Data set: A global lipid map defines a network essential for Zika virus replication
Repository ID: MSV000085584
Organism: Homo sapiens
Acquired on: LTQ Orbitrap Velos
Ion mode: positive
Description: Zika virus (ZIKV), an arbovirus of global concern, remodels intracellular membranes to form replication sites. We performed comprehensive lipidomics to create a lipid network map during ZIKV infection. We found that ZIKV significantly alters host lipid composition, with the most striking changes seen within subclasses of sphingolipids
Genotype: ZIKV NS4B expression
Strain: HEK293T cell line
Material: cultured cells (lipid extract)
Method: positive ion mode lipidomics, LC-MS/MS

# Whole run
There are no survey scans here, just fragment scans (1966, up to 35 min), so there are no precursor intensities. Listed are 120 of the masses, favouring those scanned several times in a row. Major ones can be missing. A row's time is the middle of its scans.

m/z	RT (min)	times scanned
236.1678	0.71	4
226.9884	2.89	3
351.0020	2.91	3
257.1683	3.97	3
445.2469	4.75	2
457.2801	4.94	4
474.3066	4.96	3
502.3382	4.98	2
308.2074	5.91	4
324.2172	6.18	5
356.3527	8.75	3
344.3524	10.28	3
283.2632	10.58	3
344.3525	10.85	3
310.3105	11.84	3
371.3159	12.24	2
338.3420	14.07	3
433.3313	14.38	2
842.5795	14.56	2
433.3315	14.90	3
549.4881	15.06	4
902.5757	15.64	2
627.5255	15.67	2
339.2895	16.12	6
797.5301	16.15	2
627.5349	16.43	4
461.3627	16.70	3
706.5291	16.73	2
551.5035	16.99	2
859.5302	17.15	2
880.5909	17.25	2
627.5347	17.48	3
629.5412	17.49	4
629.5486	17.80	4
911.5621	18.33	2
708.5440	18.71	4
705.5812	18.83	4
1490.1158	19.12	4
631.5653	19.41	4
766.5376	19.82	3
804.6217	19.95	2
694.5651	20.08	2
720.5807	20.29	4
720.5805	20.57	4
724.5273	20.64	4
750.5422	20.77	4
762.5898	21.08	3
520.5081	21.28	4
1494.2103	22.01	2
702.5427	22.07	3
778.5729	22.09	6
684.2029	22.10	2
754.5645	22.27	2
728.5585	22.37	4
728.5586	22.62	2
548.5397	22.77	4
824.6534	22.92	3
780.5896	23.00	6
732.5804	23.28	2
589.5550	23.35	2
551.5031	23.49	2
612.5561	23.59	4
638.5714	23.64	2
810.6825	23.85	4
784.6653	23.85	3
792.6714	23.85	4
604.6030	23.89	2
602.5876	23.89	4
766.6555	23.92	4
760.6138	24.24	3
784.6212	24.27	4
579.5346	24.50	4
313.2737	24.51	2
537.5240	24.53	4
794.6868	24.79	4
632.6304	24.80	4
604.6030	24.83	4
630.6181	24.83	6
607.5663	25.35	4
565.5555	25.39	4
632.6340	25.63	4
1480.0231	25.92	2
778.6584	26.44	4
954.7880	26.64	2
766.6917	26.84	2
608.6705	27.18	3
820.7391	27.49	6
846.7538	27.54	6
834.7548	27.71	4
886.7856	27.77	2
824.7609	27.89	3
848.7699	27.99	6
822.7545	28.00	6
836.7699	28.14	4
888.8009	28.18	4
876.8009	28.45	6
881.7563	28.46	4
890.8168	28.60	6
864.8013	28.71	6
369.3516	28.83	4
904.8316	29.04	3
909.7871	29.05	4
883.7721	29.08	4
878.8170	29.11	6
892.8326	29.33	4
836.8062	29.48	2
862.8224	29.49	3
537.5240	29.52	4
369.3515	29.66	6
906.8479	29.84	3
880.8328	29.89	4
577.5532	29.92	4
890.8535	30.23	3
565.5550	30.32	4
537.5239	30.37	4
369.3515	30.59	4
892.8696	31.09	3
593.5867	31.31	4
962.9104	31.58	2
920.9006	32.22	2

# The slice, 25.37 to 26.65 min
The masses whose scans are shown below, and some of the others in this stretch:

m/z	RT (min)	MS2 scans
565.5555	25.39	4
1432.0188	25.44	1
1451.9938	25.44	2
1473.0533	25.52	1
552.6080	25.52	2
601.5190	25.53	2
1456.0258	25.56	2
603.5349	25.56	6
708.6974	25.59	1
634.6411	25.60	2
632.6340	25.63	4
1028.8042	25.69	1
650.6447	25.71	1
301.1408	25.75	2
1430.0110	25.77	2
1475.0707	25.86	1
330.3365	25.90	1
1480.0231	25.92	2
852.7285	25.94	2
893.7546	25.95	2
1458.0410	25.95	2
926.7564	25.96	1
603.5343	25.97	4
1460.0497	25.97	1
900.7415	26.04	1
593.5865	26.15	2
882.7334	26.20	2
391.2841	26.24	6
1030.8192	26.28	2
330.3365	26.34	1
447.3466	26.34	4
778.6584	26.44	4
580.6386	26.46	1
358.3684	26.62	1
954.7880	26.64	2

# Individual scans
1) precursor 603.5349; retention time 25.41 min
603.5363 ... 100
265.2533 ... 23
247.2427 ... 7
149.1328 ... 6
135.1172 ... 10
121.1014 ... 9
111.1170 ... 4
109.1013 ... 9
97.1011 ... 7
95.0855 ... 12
Composition C39H71O4+; not identified further.
Assigned peaks: 95.0855 C7H11+; 97.1011 C7H13+; 109.1013 C8H13+; 111.1170 C8H15+; 121.1014 C9H13+; 135.1172 C10H15+; 149.1328 C11H17+; 247.2427 C18H31+; 265.2533 C18H33O+; 603.5363 C39H71O4+ (precursor)

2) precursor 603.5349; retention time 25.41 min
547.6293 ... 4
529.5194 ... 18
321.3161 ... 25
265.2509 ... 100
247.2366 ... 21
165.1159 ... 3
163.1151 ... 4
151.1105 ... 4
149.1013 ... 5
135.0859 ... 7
Ion formula probably C39H71O4+.

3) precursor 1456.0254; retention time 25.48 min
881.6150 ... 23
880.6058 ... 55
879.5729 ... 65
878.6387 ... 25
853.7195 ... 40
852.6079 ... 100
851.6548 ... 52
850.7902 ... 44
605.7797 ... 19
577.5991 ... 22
Ion formula probably C81H149O17P2+. Another ion of the same compound would help confirm this. Much of the strong signal is not assigned to this ion.

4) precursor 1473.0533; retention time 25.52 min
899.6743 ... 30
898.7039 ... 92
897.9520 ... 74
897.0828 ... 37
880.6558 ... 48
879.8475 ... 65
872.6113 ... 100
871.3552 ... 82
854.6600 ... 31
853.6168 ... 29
Ion formula probably C81H152NO17P2+. Much of the strong signal is not assigned to this ion.

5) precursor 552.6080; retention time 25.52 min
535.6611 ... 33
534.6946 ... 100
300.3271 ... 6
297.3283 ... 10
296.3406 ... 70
Ion formula probably C37H78NO+.

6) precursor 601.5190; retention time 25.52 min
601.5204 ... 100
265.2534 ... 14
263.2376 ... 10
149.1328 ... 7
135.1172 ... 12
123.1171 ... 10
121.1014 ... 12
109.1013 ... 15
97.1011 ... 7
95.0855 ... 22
Ion C39H69O4+, likely [M+H-H2O]+ of C39H70O5; structure open.
Assigned peaks: 95.0855 C7H11+; 97.1011 C7H13+; 109.1013 C8H13+; 121.1014 C9H13+; 123.1171 C9H15+; 135.1172 C10H15+; 149.1328 C11H17+; 263.2376 C18H31O+; 265.2534 C18H33O+; 601.5204 C39H69O4+ (precursor)

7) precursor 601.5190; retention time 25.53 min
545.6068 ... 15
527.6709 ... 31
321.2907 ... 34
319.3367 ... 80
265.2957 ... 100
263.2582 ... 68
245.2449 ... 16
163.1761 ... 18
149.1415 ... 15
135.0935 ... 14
Ion formula probably C39H69O4+. A better scan would help confirm this. Much of the strong signal is not assigned to this ion.

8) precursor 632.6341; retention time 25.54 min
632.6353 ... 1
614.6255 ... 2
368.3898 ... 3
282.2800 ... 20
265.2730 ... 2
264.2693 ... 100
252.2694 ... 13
Level 3: Cer 18:1;O2/24:0 | C42H83NO3 | [M+H-H2O]+.
Assigned peaks: 252.2694 C17H34N+; 264.2693 C18H34N+; 282.2800 C18H36NO+; 632.6353 C42H82NO2+ (precursor)

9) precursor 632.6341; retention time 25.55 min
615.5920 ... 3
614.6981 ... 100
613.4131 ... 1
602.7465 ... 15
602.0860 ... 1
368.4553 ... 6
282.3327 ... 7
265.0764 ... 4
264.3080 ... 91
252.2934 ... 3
Composition C42H82NO2+; not identified further. A better scan would help confirm this. Much of the strong signal is not assigned to this ion.

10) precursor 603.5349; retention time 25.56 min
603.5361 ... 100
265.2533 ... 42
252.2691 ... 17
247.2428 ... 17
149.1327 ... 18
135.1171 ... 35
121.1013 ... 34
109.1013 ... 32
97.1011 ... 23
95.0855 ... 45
Ion C39H71O4+, likely [M+H-H2O]+ of C39H72O5; structure open. Class: Glycerolipids.
Assigned peaks: 95.0855 C7H11+; 97.1011 C7H13+; 109.1013 C8H13+; 121.1013 C9H13+; 135.1171 C10H15+; 149.1327 C11H17+; 247.2428 C18H31+; 265.2533 C18H33O+; 603.5361 C39H71O4+ (precursor)

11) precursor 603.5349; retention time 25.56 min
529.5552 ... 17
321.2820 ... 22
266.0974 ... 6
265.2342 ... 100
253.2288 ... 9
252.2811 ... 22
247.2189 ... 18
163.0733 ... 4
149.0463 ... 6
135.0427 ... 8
Ion formula probably C39H71O4+. Much of the strong signal is not assigned to this ion.

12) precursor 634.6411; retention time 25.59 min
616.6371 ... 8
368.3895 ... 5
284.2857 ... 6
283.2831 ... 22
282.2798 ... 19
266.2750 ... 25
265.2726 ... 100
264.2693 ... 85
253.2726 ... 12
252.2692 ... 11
Ion formula probably C42H82NO2+. What was isolated is the M+2 isotope of that ion.

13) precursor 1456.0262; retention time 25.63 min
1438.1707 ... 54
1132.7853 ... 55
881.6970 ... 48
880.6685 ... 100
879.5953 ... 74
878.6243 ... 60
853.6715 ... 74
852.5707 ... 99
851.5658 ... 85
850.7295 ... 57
Ion formula probably C81H149O17P2+. Another ion of the same compound would help confirm this. Much of the strong signal is not assigned to this ion.

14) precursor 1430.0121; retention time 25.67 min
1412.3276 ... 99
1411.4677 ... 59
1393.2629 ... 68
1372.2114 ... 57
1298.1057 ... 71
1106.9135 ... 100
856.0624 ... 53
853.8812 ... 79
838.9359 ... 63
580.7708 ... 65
Ion formula probably C79H147O17P2+. Another ion of the same compound would help confirm this.

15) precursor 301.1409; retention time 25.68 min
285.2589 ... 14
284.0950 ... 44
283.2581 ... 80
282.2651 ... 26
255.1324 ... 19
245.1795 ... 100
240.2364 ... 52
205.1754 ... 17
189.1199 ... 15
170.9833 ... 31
Ion formula probably C16H22NaO4+. A better scan would help confirm this. Much of the strong signal is not assigned to this ion.

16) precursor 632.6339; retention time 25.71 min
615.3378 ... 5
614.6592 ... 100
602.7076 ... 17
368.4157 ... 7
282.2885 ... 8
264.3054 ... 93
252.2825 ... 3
Composition C42H82NO2+; not identified further. A better scan would help confirm this. Much of the strong signal is not assigned to this ion.

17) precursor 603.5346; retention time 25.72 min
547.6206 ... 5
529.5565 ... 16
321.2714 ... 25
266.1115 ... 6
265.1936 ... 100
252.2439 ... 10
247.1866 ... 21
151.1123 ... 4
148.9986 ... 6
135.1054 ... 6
Ion formula probably C39H71O4+.

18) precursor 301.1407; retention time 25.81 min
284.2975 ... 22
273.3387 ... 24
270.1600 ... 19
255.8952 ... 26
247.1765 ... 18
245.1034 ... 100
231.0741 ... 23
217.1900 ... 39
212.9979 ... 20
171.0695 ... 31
Ion formula probably C16H22NaO4+. A better scan would help confirm this. Much of the strong signal is not assigned to this ion.

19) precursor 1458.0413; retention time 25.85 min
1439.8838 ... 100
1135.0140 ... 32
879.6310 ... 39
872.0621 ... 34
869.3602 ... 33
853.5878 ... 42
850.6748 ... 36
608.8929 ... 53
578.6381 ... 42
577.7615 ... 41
Ion formula probably C81H151O17P2+. Another ion of the same compound would help confirm this. Much of the strong signal is not assigned to this ion.

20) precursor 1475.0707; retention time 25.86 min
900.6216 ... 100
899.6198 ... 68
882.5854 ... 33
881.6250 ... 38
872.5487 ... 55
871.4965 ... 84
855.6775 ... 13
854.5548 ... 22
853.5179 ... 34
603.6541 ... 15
Ion formula probably C81H154NO17P2+. A better scan would help confirm this. Much of the strong signal is not assigned to this ion.

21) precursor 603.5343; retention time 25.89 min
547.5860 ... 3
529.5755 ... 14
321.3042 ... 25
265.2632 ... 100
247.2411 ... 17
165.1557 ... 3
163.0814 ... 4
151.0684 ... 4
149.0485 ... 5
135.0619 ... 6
Ion formula probably C39H71O4+. Much of the strong signal is not assigned to this ion.

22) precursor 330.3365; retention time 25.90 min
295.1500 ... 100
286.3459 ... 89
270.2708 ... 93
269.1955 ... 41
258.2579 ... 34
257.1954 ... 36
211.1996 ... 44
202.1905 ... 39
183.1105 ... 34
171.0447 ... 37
Ion formula probably C20H44NO2+.

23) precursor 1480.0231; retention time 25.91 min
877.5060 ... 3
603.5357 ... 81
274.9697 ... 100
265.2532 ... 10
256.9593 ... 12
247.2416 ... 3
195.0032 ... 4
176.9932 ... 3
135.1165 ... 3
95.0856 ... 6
Ion C81H150NaO17P2+, likely [M+Na]+ of C81H150O17P2; structure open.
Assigned peaks: 95.0856 C7H11+; 256.9593 C3H8NaO8P2+; 265.2532 C18H33O+; 274.9697 C3H10NaO9P2+

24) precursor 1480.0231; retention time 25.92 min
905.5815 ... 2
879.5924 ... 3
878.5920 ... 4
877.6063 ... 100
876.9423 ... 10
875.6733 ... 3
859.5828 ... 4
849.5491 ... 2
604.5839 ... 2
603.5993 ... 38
Ion formula probably C81H150NaO17P2+. A better scan would help confirm this. Much of the strong signal is not assigned to this ion.

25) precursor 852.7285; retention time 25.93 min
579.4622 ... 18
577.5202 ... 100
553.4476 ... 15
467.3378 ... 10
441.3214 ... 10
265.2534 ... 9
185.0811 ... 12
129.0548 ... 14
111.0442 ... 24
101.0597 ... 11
Ion formula probably C51H98NO8+.
Assigned peaks: 101.0597 C5H9O2+; 111.0442 C6H7O2+; 129.0548 C6H9O3+; 185.0811 C9H13O4+; 265.2534 C18H33O+; 441.3214 C25H45O6+; 467.3378 C27H47O6+; 553.4476 C33H61O6+; 577.5202 C37H69O4+; 579.4622 C35H63O6+

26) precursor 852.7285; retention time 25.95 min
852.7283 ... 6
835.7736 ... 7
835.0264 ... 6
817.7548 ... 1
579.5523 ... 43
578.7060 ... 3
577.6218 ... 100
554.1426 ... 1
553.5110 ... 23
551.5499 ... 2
Composition C51H98NO8+; not identified further. A better scan would help confirm this.

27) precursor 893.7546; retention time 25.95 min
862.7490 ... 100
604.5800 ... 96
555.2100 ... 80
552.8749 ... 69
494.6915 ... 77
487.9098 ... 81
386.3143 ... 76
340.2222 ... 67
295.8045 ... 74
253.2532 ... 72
Composition C53H101N2O8+; not identified further. Another ion of the same compound would help confirm this.

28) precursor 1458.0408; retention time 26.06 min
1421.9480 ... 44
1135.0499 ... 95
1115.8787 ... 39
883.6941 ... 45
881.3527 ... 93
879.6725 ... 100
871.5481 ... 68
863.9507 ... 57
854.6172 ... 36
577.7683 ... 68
Appears at about the same time as scan 23, and together they fit one molecule, C81H150O17P2, as [M+Na]+ there and [M+H]+ here. So this ion is probably C81H151O17P2+.

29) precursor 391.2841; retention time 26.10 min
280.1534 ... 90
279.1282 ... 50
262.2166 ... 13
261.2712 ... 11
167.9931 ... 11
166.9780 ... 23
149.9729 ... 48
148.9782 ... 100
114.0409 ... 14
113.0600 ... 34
Ion formula probably C24H39O4+. Much of the strong signal is not assigned to this ion.

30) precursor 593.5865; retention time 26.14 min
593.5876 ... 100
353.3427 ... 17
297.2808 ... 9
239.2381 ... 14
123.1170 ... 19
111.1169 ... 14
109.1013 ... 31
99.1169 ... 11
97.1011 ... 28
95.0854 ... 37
Ion formula probably C39H77O3+. Another ion of the same compound would help confirm this.
Assigned peaks: 95.0854 C7H11+; 97.1011 C7H13+; 99.1169 C7H15+; 109.1013 C8H13+; 111.1169 C8H15+; 123.1170 C9H15+; 239.2381 C16H31O+; 353.3427 C23H45O2+; 593.5876 C39H77O3+ (precursor)

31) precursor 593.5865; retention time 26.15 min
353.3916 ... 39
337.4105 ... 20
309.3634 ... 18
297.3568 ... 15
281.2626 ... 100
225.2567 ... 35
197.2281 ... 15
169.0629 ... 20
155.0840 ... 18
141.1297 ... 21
Ion formula probably C39H77O3+. Another ion of the same compound would help confirm this. Much of the strong signal is not assigned to this ion.

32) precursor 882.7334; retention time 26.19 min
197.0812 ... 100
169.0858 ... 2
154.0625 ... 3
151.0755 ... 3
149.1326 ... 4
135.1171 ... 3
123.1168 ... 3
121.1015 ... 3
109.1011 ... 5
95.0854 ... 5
Likely Ubiquinol, COc1c(O)c(C)c(CC=C(C)CCC=C(C)CCC=C(C)CCC=C(C)CCC=C(C)CCC=C(C)CCC=C(C)CCC=C(C)CCC=C(C)CCC=C(C)C)c(O)c1OC (C59H92O4, [M+NH4]+). Class: Prenol lipids.
Assigned peaks: 95.0854 C7H11+; 109.1011 C8H13+; 197.0812 C10H13O4+
Ranked candidates for C59H92O4 [M+NH4]+: Ubiquinol, COc1c(O)c(C)c(CC=C(C)CCC=C(C)CCC=C(C)CCC=C(C)CCC=C(C)CCC=C(C)CCC=C(C)CCC=C(C)CCC=C(C)CCC=C(C)C)c(O)c1OC, p=0.73; something else, p=0.27

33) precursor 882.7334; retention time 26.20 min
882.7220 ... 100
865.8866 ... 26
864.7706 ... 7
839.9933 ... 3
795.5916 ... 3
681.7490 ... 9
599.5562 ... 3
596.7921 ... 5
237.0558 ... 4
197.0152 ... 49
Composition C59H96NO4+; not identified further. A better scan would help confirm this.

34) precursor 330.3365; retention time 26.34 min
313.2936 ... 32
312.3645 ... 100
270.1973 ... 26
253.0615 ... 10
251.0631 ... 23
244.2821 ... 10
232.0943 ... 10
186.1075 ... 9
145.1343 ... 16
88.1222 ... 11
Ion formula probably C20H44NO2+.

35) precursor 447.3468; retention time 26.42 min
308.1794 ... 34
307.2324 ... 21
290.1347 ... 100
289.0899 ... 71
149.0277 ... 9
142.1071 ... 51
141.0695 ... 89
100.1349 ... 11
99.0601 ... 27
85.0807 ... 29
Ion formula probably C28H47O4+. Much of the strong signal is not assigned to this ion.

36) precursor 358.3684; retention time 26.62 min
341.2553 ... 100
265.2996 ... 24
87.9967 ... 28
Ion formula probably C22H48NO2+.

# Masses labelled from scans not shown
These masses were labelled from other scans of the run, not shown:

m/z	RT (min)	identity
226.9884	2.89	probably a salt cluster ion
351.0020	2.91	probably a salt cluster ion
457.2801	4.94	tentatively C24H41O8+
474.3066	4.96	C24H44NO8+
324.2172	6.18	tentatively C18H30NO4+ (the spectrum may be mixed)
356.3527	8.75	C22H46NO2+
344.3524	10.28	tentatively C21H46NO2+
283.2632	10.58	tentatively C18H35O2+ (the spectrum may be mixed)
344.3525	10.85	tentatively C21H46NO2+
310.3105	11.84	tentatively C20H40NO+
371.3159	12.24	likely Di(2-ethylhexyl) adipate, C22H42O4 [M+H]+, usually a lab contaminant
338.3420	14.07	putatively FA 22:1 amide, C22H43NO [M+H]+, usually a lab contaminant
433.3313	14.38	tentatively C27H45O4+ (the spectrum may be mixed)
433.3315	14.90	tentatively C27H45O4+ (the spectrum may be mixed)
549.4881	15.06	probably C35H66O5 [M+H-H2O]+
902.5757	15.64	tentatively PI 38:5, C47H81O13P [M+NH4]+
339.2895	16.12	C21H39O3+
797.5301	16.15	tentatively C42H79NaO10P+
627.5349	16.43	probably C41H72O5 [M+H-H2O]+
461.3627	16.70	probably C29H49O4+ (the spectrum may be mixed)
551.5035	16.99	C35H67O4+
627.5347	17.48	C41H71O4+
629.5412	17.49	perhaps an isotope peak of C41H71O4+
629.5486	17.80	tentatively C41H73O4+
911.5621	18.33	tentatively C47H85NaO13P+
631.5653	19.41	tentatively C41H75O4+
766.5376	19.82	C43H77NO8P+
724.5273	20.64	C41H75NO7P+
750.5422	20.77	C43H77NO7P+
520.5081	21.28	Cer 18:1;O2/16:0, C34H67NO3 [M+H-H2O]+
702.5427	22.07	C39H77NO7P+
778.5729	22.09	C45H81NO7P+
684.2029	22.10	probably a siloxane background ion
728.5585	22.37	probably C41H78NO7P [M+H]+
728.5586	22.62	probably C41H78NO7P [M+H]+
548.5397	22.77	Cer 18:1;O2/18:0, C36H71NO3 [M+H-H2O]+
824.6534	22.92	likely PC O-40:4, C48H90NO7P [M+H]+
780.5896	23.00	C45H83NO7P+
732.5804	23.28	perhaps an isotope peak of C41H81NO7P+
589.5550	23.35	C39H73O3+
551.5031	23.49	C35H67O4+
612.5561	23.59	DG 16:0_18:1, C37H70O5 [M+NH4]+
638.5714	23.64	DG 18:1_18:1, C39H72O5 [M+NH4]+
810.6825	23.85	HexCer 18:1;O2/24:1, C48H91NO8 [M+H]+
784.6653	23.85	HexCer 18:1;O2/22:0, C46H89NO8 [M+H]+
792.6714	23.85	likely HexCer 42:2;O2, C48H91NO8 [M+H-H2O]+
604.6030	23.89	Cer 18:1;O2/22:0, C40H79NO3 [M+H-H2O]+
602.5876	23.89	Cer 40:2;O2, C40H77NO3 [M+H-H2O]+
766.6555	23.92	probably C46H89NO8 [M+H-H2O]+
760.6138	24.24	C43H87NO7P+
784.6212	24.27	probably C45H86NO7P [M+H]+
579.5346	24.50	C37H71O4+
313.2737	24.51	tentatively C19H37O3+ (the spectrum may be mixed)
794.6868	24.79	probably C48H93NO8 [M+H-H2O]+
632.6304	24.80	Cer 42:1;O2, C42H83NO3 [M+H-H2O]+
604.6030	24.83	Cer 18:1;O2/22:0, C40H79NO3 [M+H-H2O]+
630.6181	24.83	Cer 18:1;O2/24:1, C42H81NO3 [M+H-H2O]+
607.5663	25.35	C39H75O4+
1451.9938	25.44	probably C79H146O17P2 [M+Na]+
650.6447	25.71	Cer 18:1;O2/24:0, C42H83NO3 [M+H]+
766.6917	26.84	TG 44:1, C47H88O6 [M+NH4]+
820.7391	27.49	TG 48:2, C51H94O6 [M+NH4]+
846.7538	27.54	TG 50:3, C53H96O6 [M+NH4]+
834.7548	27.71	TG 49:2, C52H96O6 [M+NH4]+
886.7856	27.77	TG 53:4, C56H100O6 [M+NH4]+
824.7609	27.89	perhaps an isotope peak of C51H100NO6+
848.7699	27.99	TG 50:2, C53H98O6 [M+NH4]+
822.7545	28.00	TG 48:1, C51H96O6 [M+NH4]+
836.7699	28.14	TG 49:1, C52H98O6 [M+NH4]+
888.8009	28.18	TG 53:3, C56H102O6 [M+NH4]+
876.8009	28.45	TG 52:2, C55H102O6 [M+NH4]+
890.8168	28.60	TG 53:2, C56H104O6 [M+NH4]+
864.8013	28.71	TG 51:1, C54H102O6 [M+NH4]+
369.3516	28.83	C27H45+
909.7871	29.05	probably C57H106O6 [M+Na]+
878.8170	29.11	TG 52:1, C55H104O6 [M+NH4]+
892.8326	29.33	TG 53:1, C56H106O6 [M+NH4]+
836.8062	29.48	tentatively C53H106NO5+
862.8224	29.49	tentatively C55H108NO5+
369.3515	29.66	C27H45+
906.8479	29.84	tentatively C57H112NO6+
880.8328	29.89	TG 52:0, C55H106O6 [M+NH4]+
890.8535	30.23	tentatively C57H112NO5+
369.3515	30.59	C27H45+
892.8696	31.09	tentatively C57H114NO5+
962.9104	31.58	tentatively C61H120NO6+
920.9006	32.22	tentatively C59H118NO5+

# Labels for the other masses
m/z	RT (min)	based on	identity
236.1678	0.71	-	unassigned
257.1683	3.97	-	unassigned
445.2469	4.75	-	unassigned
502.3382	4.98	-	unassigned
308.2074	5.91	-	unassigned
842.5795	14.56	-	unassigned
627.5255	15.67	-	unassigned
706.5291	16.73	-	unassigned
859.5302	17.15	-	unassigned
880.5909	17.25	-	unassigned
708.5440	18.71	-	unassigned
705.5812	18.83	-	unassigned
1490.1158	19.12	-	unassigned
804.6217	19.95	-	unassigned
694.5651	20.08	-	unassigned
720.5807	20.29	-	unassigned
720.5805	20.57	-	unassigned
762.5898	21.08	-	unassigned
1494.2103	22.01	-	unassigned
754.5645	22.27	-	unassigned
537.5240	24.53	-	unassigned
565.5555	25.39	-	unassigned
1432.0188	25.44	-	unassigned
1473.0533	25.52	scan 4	tentatively C81H152NO17P2+ (the spectrum may be mixed)
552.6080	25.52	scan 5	tentatively C37H78NO+
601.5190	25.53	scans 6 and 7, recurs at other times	probably C39H70O5 [M+H-H2O]+ (perhaps background, or a peak's tail)
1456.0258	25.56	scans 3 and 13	tentatively C81H149O17P2+ (the spectrum may be mixed)
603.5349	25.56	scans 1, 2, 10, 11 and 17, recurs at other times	probably C39H72O5 [M+H-H2O]+ (perhaps background, or a peak's tail)
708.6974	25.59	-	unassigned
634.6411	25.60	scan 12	perhaps an isotope peak of C42H82NO2+
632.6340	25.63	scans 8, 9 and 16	Cer 18:1;O2/24:0, C42H83NO3 [M+H-H2O]+
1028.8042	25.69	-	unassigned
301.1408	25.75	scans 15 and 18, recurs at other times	tentatively C16H22NaO4+ (the spectrum may be mixed) (perhaps background, or a peak's tail)
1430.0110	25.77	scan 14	tentatively C79H147O17P2+
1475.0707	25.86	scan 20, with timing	probably [M+NH4]+ of the molecule that gives 1480.0231 (C81H150O17P2)
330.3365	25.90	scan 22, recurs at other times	tentatively C20H44NO2+ (perhaps background, or a peak's tail)
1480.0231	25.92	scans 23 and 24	probably C81H150O17P2 [M+Na]+
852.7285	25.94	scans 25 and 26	tentatively C51H98NO8+
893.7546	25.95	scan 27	probably C53H101N2O8+
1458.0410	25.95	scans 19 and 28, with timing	probably [M+H]+ of the molecule that gives 1480.0231 (C81H150O17P2)
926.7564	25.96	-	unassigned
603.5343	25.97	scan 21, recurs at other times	tentatively C39H71O4+ (the spectrum may be mixed) (perhaps background, or a peak's tail)
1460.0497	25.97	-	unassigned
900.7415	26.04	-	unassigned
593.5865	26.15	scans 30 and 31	tentatively C39H77O3+
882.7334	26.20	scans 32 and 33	likely Ubiquinol, C59H92O4 [M+NH4]+
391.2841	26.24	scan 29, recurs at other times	tentatively C24H39O4+ (the spectrum may be mixed) (perhaps background, or a peak's tail)
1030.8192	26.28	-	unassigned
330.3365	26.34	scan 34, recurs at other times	tentatively C20H44NO2+ (perhaps background, or a peak's tail)
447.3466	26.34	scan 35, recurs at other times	tentatively C28H47O4+ (the spectrum may be mixed) (perhaps background, or a peak's tail)
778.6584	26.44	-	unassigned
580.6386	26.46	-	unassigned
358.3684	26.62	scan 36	tentatively C22H48NO2+
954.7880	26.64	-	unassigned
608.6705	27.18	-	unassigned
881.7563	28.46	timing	probably [M+Na]+ of the molecule that gives 876.8009 (TG 52:2)
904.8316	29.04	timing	probably [M+NH4]+ of the molecule that gives 909.7871 (C57H106O6)
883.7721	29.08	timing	probably [M+Na]+ of the molecule that gives 878.8170 (TG 52:1)
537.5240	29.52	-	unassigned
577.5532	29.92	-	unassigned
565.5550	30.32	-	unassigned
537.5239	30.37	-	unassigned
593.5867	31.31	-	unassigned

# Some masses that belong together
- At 25.92 min, 3 masses probably come from one molecule, C81H150O17P2: 1480.0231 [M+Na]+, 1458.0410 [M+H]+ and 1475.0707 [M+NH4]+.
- At 28.45 min, 2 masses probably come from one molecule, TG 52:2 (C55H102O6): 876.8009 [M+NH4]+ and 881.7563 [M+Na]+.
- At 29.05 min, 2 masses probably come from one molecule, C57H106O6: 909.7871 [M+Na]+ and 904.8316 [M+NH4]+.
- At 29.11 min, 2 masses probably come from one molecule, TG 52:1 (C55H104O6): 878.8170 [M+NH4]+ and 883.7721 [M+Na]+.